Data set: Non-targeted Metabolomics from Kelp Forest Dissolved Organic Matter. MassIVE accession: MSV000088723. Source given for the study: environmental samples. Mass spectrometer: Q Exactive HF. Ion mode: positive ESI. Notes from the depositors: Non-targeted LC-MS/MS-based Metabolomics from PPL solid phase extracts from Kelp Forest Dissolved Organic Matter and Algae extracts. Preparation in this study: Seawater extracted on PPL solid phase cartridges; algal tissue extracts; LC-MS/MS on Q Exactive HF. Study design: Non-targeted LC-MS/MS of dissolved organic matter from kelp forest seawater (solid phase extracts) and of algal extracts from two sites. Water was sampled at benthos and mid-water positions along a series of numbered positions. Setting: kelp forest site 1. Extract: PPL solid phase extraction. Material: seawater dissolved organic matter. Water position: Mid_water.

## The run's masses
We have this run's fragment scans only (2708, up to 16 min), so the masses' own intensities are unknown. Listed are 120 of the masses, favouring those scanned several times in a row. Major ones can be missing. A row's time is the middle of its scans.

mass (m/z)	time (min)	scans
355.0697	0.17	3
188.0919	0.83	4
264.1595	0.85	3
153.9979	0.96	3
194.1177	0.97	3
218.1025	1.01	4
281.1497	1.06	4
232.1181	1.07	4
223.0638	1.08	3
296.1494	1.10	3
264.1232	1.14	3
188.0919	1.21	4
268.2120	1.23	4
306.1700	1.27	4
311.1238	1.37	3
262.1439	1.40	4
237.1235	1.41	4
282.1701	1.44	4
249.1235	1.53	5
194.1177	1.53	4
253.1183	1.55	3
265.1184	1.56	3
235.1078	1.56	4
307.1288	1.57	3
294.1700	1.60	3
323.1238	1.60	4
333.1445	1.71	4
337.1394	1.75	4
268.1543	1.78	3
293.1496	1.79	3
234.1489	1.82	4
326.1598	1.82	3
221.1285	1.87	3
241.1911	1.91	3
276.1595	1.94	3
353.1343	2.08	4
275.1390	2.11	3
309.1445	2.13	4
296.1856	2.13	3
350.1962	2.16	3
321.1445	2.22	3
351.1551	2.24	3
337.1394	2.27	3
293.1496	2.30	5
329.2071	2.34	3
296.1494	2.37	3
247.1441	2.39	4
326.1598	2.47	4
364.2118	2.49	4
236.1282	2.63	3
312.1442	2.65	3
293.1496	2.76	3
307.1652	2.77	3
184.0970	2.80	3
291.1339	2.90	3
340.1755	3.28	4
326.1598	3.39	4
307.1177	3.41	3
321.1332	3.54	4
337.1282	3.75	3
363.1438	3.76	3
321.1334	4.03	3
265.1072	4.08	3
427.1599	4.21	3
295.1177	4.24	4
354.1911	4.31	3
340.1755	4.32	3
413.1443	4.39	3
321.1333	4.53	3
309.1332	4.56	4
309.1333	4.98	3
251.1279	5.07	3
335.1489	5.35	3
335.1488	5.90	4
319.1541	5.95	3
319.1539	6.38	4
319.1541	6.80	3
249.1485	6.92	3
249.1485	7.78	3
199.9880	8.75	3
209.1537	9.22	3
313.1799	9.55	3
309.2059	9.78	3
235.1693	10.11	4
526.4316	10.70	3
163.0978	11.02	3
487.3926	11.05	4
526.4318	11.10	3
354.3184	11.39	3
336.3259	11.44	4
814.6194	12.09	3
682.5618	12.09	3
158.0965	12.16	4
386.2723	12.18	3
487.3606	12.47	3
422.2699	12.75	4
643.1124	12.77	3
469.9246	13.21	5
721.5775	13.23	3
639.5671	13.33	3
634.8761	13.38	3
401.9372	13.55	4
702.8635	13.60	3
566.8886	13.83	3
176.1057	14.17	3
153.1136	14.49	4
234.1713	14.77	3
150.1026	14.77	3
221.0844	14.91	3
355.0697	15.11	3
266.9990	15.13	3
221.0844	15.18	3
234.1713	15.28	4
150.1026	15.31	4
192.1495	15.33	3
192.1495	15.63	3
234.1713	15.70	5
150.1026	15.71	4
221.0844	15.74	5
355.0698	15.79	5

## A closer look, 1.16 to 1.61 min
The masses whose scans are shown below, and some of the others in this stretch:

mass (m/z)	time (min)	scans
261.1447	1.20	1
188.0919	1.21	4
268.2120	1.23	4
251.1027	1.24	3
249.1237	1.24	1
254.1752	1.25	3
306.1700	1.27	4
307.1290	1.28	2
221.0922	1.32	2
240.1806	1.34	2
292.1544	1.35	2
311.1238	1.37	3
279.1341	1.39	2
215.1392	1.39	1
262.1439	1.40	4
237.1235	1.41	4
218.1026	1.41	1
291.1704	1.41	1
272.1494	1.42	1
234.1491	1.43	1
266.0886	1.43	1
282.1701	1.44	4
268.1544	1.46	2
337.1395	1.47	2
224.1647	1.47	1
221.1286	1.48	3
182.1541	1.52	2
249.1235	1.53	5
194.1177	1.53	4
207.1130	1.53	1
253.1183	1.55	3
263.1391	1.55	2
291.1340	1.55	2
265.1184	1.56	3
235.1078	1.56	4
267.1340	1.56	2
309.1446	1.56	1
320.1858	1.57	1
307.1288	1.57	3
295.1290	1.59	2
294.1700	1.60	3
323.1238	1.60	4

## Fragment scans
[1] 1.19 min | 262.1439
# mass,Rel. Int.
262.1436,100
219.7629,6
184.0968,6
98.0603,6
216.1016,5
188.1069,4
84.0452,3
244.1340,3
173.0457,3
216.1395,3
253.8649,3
Ion formula C15H20NO3+; adduct and structure open. (p = 0.97).
Peak formulas, by exact mass: 262.1436 = C15H20NO3+ (precursor) | 244.1340 = C15H18NO2+ loss of H2O | 216.1395 = C14H18NO+ loss of CH2O2 | 216.1016 = C13H14NO2+ loss of C2H6O | 188.1069 = C12H14NO+ loss of C3H6O2 | 184.0968 = C9H14NO3+ loss of C6H6 | 98.0603 = C5H8NO+ loss of C10H12O2 | 84.0452 = C4H6NO+ loss of C11H14O2

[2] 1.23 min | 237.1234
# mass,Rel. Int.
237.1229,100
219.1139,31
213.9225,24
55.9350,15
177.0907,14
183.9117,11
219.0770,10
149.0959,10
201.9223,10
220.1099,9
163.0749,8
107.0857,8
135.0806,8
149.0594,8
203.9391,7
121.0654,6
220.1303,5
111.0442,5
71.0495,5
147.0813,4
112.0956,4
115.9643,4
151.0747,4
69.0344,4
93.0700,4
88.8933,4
Likely formula C12H16N2O3 ([M+H]+, ion C12H17N2O3+). (p = 0.70).
Peak formulas, by exact mass: 237.1229 = C12H17N2O3+ (precursor) | 219.1139 = C12H15N2O2+ loss of H2O | 177.0907 = C11H13O2+ loss of CH4N2O | 163.0749 = C10H11O2+ loss of C2H6N2O | 151.0747 = C9H11O2+ loss of C3H6N2O | 149.0959 = C10H13O+ loss of C2H4N2O2 | 149.0594 = C9H9O2+ loss of C3H8N2O | 147.0813 = C10H11O+ loss of C2H6N2O2 | 135.0806 = C9H11O+ loss of C3H6N2O2 | 121.0654 = C8H9O+ loss of C4H8N2O2 | 111.0442 = C6H7O2+ loss of C6H10N2O | 107.0857 = C8H11+ loss of C4H6N2O3 | 93.0700 = C7H9+ loss of C5H8N2O3 | 71.0495 = C4H7O+ loss of C8H10N2O2 | 69.0344 = C4H5O+ loss of C8H12N2O2
Structure candidates for C12H16N2O3 [M+H]+, most likely first: Cyclobarbital, CCC1(C2=CCCCC2)C(=O)NC(=O)NC1=O (47%) | not listed (53%)

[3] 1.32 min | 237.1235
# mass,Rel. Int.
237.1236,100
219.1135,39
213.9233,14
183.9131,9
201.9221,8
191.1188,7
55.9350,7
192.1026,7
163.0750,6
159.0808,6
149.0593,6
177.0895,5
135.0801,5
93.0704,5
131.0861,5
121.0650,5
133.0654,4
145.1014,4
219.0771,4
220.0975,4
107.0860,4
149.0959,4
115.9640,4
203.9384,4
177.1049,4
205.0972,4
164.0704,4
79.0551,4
Likely formula C12H16N2O3 ([M+H]+, ion C12H17N2O3+). (p = 0.72).
Peak formulas, by exact mass: 237.1236 = C12H17N2O3+ (precursor) | 220.0975 = C12H14NO3+ loss of NH3 | 219.1135 = C12H15N2O2+ loss of H2O | 205.0972 = C11H13N2O2+ loss of CH4O | 192.1026 = C11H14NO2+ loss of CH3NO | 191.1188 = C11H15N2O+ loss of CH2O2 | 164.0704 = C9H10NO2+ loss of C3H7NO | 163.0750 = C10H11O2+ loss of C2H6N2O | 159.0808 = C11H11O+ loss of CH6N2O2 | 149.0959 = C10H13O+ loss of C2H4N2O2 | 149.0593 = C9H9O2+ loss of C3H8N2O | 145.1014 = C11H13+ loss of CH4N2O3 | 135.0801 = C9H11O+ loss of C3H6N2O2 | 133.0654 = C9H9O+ loss of C3H8N2O2 | 131.0861 = C10H11+ loss of C2H6N2O3 | 121.0650 = C8H9O+ loss of C4H8N2O2 | 107.0860 = C8H11+ loss of C4H6N2O3 | 93.0704 = C7H9+ loss of C5H8N2O3 | 79.0551 = C6H7+ loss of C6H10N2O3
Structure candidates for C12H16N2O3 [M+H]+, most likely first: Cyclobarbital, CCC1(C2=CCCCC2)C(=O)NC(=O)NC1=O (48%) | not listed (52%)

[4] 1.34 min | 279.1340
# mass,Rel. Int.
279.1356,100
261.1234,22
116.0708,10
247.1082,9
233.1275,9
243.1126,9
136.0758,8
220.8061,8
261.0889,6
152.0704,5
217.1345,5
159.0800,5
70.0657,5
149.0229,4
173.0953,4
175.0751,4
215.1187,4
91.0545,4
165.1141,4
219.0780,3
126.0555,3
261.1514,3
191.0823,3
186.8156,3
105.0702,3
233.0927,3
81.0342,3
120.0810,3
Likely formula C14H18N2O4 ([M+H]+, ion C14H19N2O4+). (p = 0.78).
Peak formulas, by exact mass: 279.1356 = C14H19N2O4+ (precursor) | 261.1234 = C14H17N2O3+ loss of H2O | 247.1082 = C13H15N2O3+ loss of CH4O | 243.1126 = C14H15N2O2+ loss of 2 H2O | 233.0927 = C12H13N2O3+ loss of C2H6O | 217.1345 = C13H17N2O+ loss of CH2O3 | 215.1187 = C13H15N2O+ loss of CH2O2 + H2O | 191.0823 = C10H11N2O2+ loss of C4H8O2 | 175.0751 = C11H11O2+ loss of C3H8N2O2 | 159.0800 = C11H11O+ loss of C3H8N2O3 | 152.0704 = C8H10NO2+ loss of C6H9NO2 | 149.0229 = C8H5O3+ loss of C6H14N2O | 136.0758 = C8H10NO+ loss of C6H9NO3 | 126.0555 = C6H8NO2+ loss of C8H11NO2 | 120.0810 = C8H10N+ loss of C6H9NO4 | 116.0708 = C5H10NO2+ loss of C9H9NO2 | 105.0702 = C8H9+ loss of C6H10N2O4 | 91.0545 = C7H7+ loss of C7H12N2O4 | 81.0342 = C5H5O+ loss of C9H14N2O3 | 70.0657 = C4H8N+

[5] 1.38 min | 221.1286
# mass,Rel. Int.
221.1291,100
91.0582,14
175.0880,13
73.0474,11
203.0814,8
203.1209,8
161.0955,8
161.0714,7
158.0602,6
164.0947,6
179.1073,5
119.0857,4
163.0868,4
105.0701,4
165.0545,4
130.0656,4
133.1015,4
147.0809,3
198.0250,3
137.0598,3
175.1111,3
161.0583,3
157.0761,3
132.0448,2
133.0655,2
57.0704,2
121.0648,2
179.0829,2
Ion formula probably C12H17N2O2+. (p = 0.79).
Peak formulas, by exact mass: 221.1291 = C12H17N2O2+ (precursor) | 179.1073 = C11H15O2+ loss of CH2N2 | 164.0947 = C9H12N2O+• | 163.0868 = C9H11N2O+ loss of C3H6O | 161.0955 = C11H13O+ loss of CH4N2O | 161.0714 = C9H9N2O+ loss of C3H8O | 158.0602 = C10H8NO+ | 157.0761 = C10H9N2+ | 147.0809 = C10H11O+ loss of C2H6N2O | 137.0598 = C8H9O2+ loss of C4H8N2 | 133.1015 = C10H13+ loss of C2H4N2O2 | 133.0655 = C9H9O+ loss of C3H8N2O | 132.0448 = C8H6NO+ loss of C4H11NO | 130.0656 = C9H8N+ loss of C3H9NO2 | 121.0648 = C8H9O+ loss of C4H8N2O | 119.0857 = C9H11+ loss of C3H6N2O2 | 105.0701 = C8H9+ loss of C4H8N2O2 | 57.0704 = C4H9+ loss of C8H8N2O2

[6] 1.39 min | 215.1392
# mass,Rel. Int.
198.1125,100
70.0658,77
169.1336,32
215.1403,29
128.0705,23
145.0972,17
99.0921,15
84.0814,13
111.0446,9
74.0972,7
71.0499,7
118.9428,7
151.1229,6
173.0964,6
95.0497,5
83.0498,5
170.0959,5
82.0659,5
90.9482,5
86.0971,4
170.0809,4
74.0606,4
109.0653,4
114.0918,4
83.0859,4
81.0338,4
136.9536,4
Likely formula C10H18N2O3 ([M+H]+, ion C10H19N2O3+). (p = 0.92).
Peak formulas, by exact mass: 215.1403 = C10H19N2O3+ (precursor) | 198.1125 = C10H16NO3+ loss of NH3 | 170.0809 = C8H12NO3+ loss of C2H7N | 169.1336 = C9H17N2O+ loss of CH2O2 | 151.1229 = C9H15N2+ loss of CH2O2 + H2O | 145.0972 = C6H13N2O2+ loss of C4H6O | 128.0705 = C6H10NO2+ loss of C4H9NO | 114.0918 = C6H12NO+ loss of C4H7NO2 | 111.0446 = C6H7O2+ loss of C4H12N2O | 109.0653 = C7H9O+ loss of C3H10N2O2 | 99.0921 = C5H11N2+ loss of C5H8O3 | 95.0497 = C6H7O+ loss of C4H12N2O2 | 86.0971 = C5H12N+ loss of C5H7NO3 | 84.0814 = C5H10N+ loss of C5H9NO3 | 83.0498 = C5H7O+ loss of C5H12N2O2 | 82.0659 = C5H8N+ loss of C5H11NO3 | 74.0972 = C4H12N+ loss of C6H7NO3 | 74.0606 = C3H8NO+ loss of C7H11NO2 | 71.0499 = C4H7O+ loss of C6H12N2O2 | 70.0658 = C4H8N+ loss of C6H11NO3

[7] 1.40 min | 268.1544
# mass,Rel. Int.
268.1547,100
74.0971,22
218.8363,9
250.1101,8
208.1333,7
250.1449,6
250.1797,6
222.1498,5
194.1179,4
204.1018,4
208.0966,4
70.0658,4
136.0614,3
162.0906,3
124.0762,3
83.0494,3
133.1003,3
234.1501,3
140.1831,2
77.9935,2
Ion formula probably C14H22NO4+. (p = 0.80).
Peak formulas, by exact mass: 268.1547 = C14H22NO4+ (precursor) | 250.1449 = C14H20NO3+ loss of H2O | 222.1498 = C13H20NO2+ loss of CH2O2 | 208.1333 = C12H18NO2+ loss of C2H4O2 | 208.0966 = C11H14NO3+ loss of C3H8O | 204.1018 = C12H14NO2+ | 194.1179 = C11H16NO2+ loss of C3H6O2 | 136.0614 = C4H10NO4+ loss of C10H12 | 124.0762 = C7H10NO+ loss of C7H12O3 | 83.0494 = C5H7O+ loss of C9H15NO3 | 74.0971 = C4H12N+ loss of C10H10O4 | 70.0658 = C4H8N+ loss of C10H14O4
Structure candidates for C14H21NO4 [M+H]+, most likely first: Aspersitin, CCC(C)C(=O)C1=C(N)C(C)(O)C(=O)C(C)=C1OC (12%) | not listed (88%)

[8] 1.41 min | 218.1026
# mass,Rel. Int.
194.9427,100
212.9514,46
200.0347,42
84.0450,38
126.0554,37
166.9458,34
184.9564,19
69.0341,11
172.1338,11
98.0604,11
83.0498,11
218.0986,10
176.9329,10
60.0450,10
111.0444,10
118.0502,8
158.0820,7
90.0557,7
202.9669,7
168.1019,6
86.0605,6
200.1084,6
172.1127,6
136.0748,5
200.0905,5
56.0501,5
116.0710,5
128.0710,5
Ion formula C9H16NO5+; adduct and structure open. A better scan would help confirm this.

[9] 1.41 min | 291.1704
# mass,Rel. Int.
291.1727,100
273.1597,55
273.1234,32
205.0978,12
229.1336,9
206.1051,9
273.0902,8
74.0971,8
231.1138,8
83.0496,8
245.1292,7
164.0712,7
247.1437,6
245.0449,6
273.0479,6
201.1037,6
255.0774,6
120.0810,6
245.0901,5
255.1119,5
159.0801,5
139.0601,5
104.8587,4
Likely formula C16H22N2O3 ([M+H]+, ion C16H23N2O3+). (p = 0.81).
Peak formulas, by exact mass: 291.1727 = C16H23N2O3+ (precursor) | 273.1597 = C16H21N2O2+ loss of H2O | 247.1437 = C14H19N2O2+ loss of C2H4O | 245.1292 = C14H17N2O2+ loss of C2H6O | 231.1138 = C13H15N2O2+ loss of C3H8O | 229.1336 = C14H17N2O+ loss of C2H6O2 | 206.1051 = C11H14N2O2+• | 205.0978 = C11H13N2O2+ loss of C5H10O | 164.0712 = C9H10NO2+ loss of C7H13NO | 159.0801 = C11H11O+ loss of C5H12N2O2 | 120.0810 = C8H10N+ loss of C8H13NO3 | 83.0496 = C5H7O+ | 74.0971 = C4H12N+
Structure candidates for C16H22N2O3 [M+H]+, most likely first: Procaterol, CCC(NC(C)C)C(O)c1ccc(O)c2nc(O)ccc12 (44%) | not listed (56%)

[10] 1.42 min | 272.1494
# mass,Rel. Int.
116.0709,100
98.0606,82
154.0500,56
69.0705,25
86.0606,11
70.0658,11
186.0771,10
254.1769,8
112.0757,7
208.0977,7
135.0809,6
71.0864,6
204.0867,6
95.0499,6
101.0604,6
Ion formula probably C13H22NO5+. (p = 0.78).
Peak formulas, by exact mass: 208.0977 = C11H14NO3+ | 204.0867 = C8H14NO5+ loss of C5H8 | 186.0771 = C8H12NO4+ loss of C5H10O | 154.0500 = C7H8NO3+ loss of C6H14O2 | 135.0809 = C9H11O+ loss of C4H11NO4 | 116.0709 = C5H10NO2+ loss of C8H12O3 | 112.0757 = C6H10NO+ loss of C7H12O4 | 101.0604 = C5H9O2+ loss of C8H13NO3 | 98.0606 = C5H8NO+ loss of C8H14O4 | 95.0499 = C6H7O+ loss of C7H15NO4 | 86.0606 = C4H8NO+ loss of C9H14O4 | 71.0864 = C5H11+ | 70.0658 = C4H8N+ | 69.0705 = C5H9+

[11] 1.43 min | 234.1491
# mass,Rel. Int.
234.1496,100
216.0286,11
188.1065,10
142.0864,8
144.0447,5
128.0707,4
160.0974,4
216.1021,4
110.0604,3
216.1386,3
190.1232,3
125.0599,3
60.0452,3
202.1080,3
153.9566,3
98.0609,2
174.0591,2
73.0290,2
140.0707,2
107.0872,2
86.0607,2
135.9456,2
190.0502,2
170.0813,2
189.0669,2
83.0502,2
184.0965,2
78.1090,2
Ion formula probably C14H20NO2+. (p = 0.63).
Peak formulas, by exact mass: 234.1496 = C14H20NO2+ (precursor) | 216.1386 = C14H18NO+ loss of H2O | 190.1232 = C12H16NO+ loss of C2H4O | 188.1065 = C12H14NO+ loss of C2H6O | 142.0864 = C7H12NO2+ loss of C7H8 | 140.0707 = C7H10NO2+ loss of C7H10 | 128.0707 = C6H10NO2+ loss of C8H10 | 125.0599 = C7H9O2+ loss of C7H11N | 110.0604 = C6H8NO+ loss of C8H12O | 98.0609 = C5H8NO+ loss of C9H12O | 86.0607 = C4H8NO+ loss of C10H12O | 83.0502 = C5H7O+ loss of C9H13NO | 73.0290 = C3H5O2+ loss of C11H15N | 60.0452 = C2H6NO+ loss of C12H14O

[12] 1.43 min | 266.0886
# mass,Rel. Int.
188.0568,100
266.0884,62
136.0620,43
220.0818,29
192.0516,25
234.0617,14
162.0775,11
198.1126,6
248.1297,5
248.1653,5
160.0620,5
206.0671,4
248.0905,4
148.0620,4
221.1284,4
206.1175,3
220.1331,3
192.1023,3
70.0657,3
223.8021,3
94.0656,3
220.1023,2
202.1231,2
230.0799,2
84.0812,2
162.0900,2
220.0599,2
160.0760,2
Likely formula C10H11N5O4 ([M+H]+, ion C10H12N5O4+). (p = 0.96).
Peak formulas, by exact mass: 266.0884 = C10H12N5O4+ (precursor) | 234.0617 = C9H8N5O3+ loss of CH4O | 206.0671 = C8H8N5O2+ loss of C2H4O2 | 192.0516 = C7H6N5O2+ loss of C3H6O2 | 188.0568 = C8H6N5O+ loss of C2H6O3 | 162.0775 = C7H8N5+ loss of C3H4O4 | 160.0620 = C7H6N5+ loss of C3H6O4 | 148.0620 = C6H6N5+ loss of C4H6O4 | 136.0620 = C5H6N5+ loss of C5H6O4
Structure candidates for C10H11N5O4 [M+H]+, most likely first: COC(=O)CC(Nc1ncnc2nc[nH]c12)C(=O)O (in silico) (10%) | 2-(7H-purin-6-ylamino)pentanedioic acid, O=C(O)CCC(Nc1ncnc2nc[nH]c12)C(=O)O (4%) | not listed (86%)

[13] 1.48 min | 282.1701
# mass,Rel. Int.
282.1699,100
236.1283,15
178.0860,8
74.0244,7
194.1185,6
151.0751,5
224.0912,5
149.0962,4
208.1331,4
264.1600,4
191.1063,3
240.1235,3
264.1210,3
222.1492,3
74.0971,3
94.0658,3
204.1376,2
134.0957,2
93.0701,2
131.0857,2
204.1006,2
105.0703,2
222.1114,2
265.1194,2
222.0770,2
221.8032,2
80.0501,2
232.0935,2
Ion formula C15H24NO4+; adduct and structure open. (p = 1.00).
Peak formulas, by exact mass: 282.1699 = C15H24NO4+ (precursor) | 264.1600 = C15H22NO3+ loss of H2O | 240.1235 = C12H18NO4+ loss of C3H6 | 236.1283 = C13H18NO3+ loss of C2H6O | 224.0912 = C11H14NO4+ loss of C4H10 | 222.1492 = C13H20NO2+ loss of C2H4O2 | 208.1331 = C12H18NO2+ loss of C3H6O2 | 194.1185 = C11H16NO2+ loss of C4H8O2 | 191.1063 = C12H15O2+ loss of C3H9NO2 | 178.0860 = C10H12NO2+ loss of C5H12O2 | 151.0751 = C9H11O2+ loss of C6H13NO2 | 149.0962 = C10H13O+ loss of C5H11NO3 | 131.0857 = C10H11+ loss of C5H13NO4 | 105.0703 = C8H9+ loss of C7H15NO4 | 94.0658 = C6H8N+ loss of C9H16O4 | 93.0701 = C7H9+ loss of C8H15NO4 | 80.0501 = C5H6N+ | 74.0971 = C4H12N+ | 74.0244 = C2H4NO2+

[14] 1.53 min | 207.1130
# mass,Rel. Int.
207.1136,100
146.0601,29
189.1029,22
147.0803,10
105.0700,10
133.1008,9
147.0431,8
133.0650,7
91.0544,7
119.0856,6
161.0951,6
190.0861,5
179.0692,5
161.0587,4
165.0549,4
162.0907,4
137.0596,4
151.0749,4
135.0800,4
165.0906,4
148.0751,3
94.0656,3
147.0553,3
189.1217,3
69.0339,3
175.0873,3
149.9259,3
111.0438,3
Ion formula C11H15N2O2+; adduct and structure open. (p = 0.98).
Peak formulas, by exact mass: 207.1136 = C11H15N2O2+ (precursor) | 190.0861 = C11H12NO2+ loss of NH3 | 189.1029 = C11H13N2O+ loss of H2O | 175.0873 = C10H11N2O+ loss of CH4O | 165.0906 = C10H13O2+ loss of CH2N2 | 162.0907 = C10H12NO+ loss of CH3NO | 151.0749 = C9H11O2+ loss of C2H4N2 | 148.0751 = C9H10NO+ loss of C2H5NO | 147.0803 = C10H11O+ loss of CH4N2O | 147.0553 = C8H7N2O+ loss of C3H8O | 146.0601 = C9H8NO+ loss of C2H7NO | 137.0596 = C8H9O2+ loss of C3H6N2 | 135.0800 = C9H11O+ loss of C2H4N2O | 133.1008 = C10H13+ loss of CH2N2O2 | 133.0650 = C9H9O+ loss of C2H6N2O | 119.0856 = C9H11+ loss of C2H4N2O2 | 111.0438 = C6H7O2+ loss of C5H8N2 | 105.0700 = C8H9+ loss of C3H6N2O2 | 94.0656 = C6H8N+ loss of C5H7NO2 | 91.0544 = C7H7+ loss of C4H8N2O2 | 69.0339 = C4H5O+ loss of C7H10N2O
Structure candidates for C11H14N2O2 [M+H]+, most likely first: O=c1cccc2n1CC1CC2CN(O)C1 (25%) | not listed (75%)

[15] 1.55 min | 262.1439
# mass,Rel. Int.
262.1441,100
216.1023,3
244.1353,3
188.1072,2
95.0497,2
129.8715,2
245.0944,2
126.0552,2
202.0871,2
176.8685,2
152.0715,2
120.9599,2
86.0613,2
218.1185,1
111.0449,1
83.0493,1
Ion formula C15H20NO3+; adduct and structure open. (p = 0.95).
Peak formulas, by exact mass: 262.1441 = C15H20NO3+ (precursor) | 218.1185 = C13H16NO2+ loss of C2H4O | 216.1023 = C13H14NO2+ loss of C2H6O | 202.0871 = C12H12NO2+ loss of C3H8O | 188.1072 = C12H14NO+ loss of C3H6O2 | 152.0715 = C8H10NO2+ loss of C7H10O | 126.0552 = C6H8NO2+ loss of C9H12O | 111.0449 = C6H7O2+ loss of C9H13NO | 95.0497 = C6H7O+ loss of C9H13NO2 | 83.0493 = C5H7O+ loss of C10H13NO2

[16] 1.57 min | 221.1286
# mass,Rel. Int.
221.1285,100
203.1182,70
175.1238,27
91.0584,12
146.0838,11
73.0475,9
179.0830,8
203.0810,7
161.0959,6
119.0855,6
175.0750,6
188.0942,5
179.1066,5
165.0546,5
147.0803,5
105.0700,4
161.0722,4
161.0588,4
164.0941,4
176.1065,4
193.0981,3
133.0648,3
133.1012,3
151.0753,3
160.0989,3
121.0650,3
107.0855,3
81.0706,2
Likely formula C12H16N2O2 ([M+H]+, ion C12H17N2O2+). (p = 0.72).
Peak formulas, by exact mass: 221.1285 = C12H17N2O2+ (precursor) | 203.1182 = C12H15N2O+ loss of H2O | 193.0981 = C10H13N2O2+ loss of C2H4 | 179.1066 = C11H15O2+ loss of CH2N2 | 176.1065 = C11H14NO+ loss of CH3NO | 175.1238 = C11H15N2+ loss of CH2O2 | 175.0750 = C11H11O2+ loss of CH6N2 | 161.0959 = C11H13O+ loss of CH4N2O | 161.0722 = C9H9N2O+ loss of C3H8O | 147.0803 = C10H11O+ loss of C2H6N2O | 146.0838 = C9H10N2+• | 133.1012 = C10H13+ loss of C2H4N2O2 | 133.0648 = C9H9O+ loss of C3H8N2O | 119.0855 = C9H11+ loss of C3H6N2O2 | 105.0700 = C8H9+ loss of C4H8N2O2

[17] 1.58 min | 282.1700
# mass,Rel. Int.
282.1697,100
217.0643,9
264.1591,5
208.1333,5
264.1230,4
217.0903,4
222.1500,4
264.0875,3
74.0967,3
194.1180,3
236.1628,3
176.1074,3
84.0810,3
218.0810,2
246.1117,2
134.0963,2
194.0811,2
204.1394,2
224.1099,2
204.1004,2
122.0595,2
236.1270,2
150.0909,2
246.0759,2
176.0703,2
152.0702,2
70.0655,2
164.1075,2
Likely formula C15H23NO4 ([M+H]+, ion C15H24NO4+).

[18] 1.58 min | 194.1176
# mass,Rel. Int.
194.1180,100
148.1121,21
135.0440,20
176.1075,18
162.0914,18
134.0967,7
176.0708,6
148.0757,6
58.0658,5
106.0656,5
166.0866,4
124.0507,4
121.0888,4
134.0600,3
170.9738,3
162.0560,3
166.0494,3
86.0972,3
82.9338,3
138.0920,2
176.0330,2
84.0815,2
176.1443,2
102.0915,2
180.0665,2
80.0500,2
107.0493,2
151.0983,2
Ion formula C11H16NO2+; adduct and structure open. (p = 1.00).
Peak formulas, by exact mass: 194.1180 = C11H16NO2+ (precursor) | 176.1075 = C11H14NO+ loss of H2O | 166.0866 = C9H12NO2+ loss of C2H4 | 162.0914 = C10H12NO+ loss of CH4O | 148.1121 = C10H14N+ loss of CH2O2 | 148.0757 = C9H10NO+ loss of C2H6O | 138.0920 = C8H12NO+ loss of C3H4O | 135.0440 = C8H7O2+ loss of C3H9N | 134.0967 = C9H12N+ loss of C2H4O2 | 134.0600 = C8H8NO+ loss of C3H8O | 121.0888 = C8H11N+• | 107.0493 = C7H7O+ loss of C4H9NO | 106.0656 = C7H8N+ loss of C4H8O2 | 102.0915 = C5H12NO+ loss of C6H4O | 86.0972 = C5H12N+ loss of C6H4O2 | 84.0815 = C5H10N+ loss of C6H6O2 | 80.0500 = C5H6N+ loss of C6H10O2 | 58.0658 = C3H8N+ loss of C8H8O2

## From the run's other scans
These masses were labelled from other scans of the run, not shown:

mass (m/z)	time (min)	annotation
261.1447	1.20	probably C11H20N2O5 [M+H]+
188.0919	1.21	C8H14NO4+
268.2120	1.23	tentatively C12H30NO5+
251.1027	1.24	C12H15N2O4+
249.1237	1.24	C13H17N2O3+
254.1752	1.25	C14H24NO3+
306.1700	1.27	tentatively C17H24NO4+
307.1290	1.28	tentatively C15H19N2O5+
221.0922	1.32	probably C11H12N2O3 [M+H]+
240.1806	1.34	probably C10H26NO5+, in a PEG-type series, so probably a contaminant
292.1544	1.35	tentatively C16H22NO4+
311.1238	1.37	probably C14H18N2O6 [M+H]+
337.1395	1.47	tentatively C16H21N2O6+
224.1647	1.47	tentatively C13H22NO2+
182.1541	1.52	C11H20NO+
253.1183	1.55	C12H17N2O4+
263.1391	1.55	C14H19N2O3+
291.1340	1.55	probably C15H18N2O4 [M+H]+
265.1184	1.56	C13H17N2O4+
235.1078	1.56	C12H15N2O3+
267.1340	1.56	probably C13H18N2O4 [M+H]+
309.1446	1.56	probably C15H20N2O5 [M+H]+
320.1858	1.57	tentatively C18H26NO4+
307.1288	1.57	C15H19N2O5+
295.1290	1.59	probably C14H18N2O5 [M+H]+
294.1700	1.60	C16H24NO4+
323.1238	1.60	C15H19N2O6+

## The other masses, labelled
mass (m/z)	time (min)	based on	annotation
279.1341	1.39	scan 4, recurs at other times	probably C14H18N2O4 [M+H]+ (perhaps background, or a peak's tail)
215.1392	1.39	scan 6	probably C10H18N2O3 [M+H]+
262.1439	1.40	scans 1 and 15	C15H20NO3+
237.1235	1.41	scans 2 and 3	probably C12H16N2O3 [M+H]+
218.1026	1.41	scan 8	probably C9H16NO5+
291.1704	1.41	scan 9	probably C16H22N2O3 [M+H]+
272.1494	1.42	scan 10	tentatively C13H22NO5+
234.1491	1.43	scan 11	tentatively C14H20NO2+
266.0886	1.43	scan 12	probably C10H11N5O4 [M+H]+
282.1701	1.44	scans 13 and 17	probably C15H23NO4 [M+H]+
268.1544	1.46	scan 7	tentatively C14H22NO4+
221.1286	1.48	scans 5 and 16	probably C12H16N2O2 [M+H]+
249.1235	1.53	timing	probably [M+H-H2O]+ of the molecule that gives 267.1340 (C13H18N2O4)
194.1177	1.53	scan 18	C11H16NO2+
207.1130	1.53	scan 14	C11H15N2O2+

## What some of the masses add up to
- At 1.56 min, 2 masses probably come from one molecule, C13H18N2O4: 267.1340 [M+H]+ and 249.1235 [M+H-H2O]+.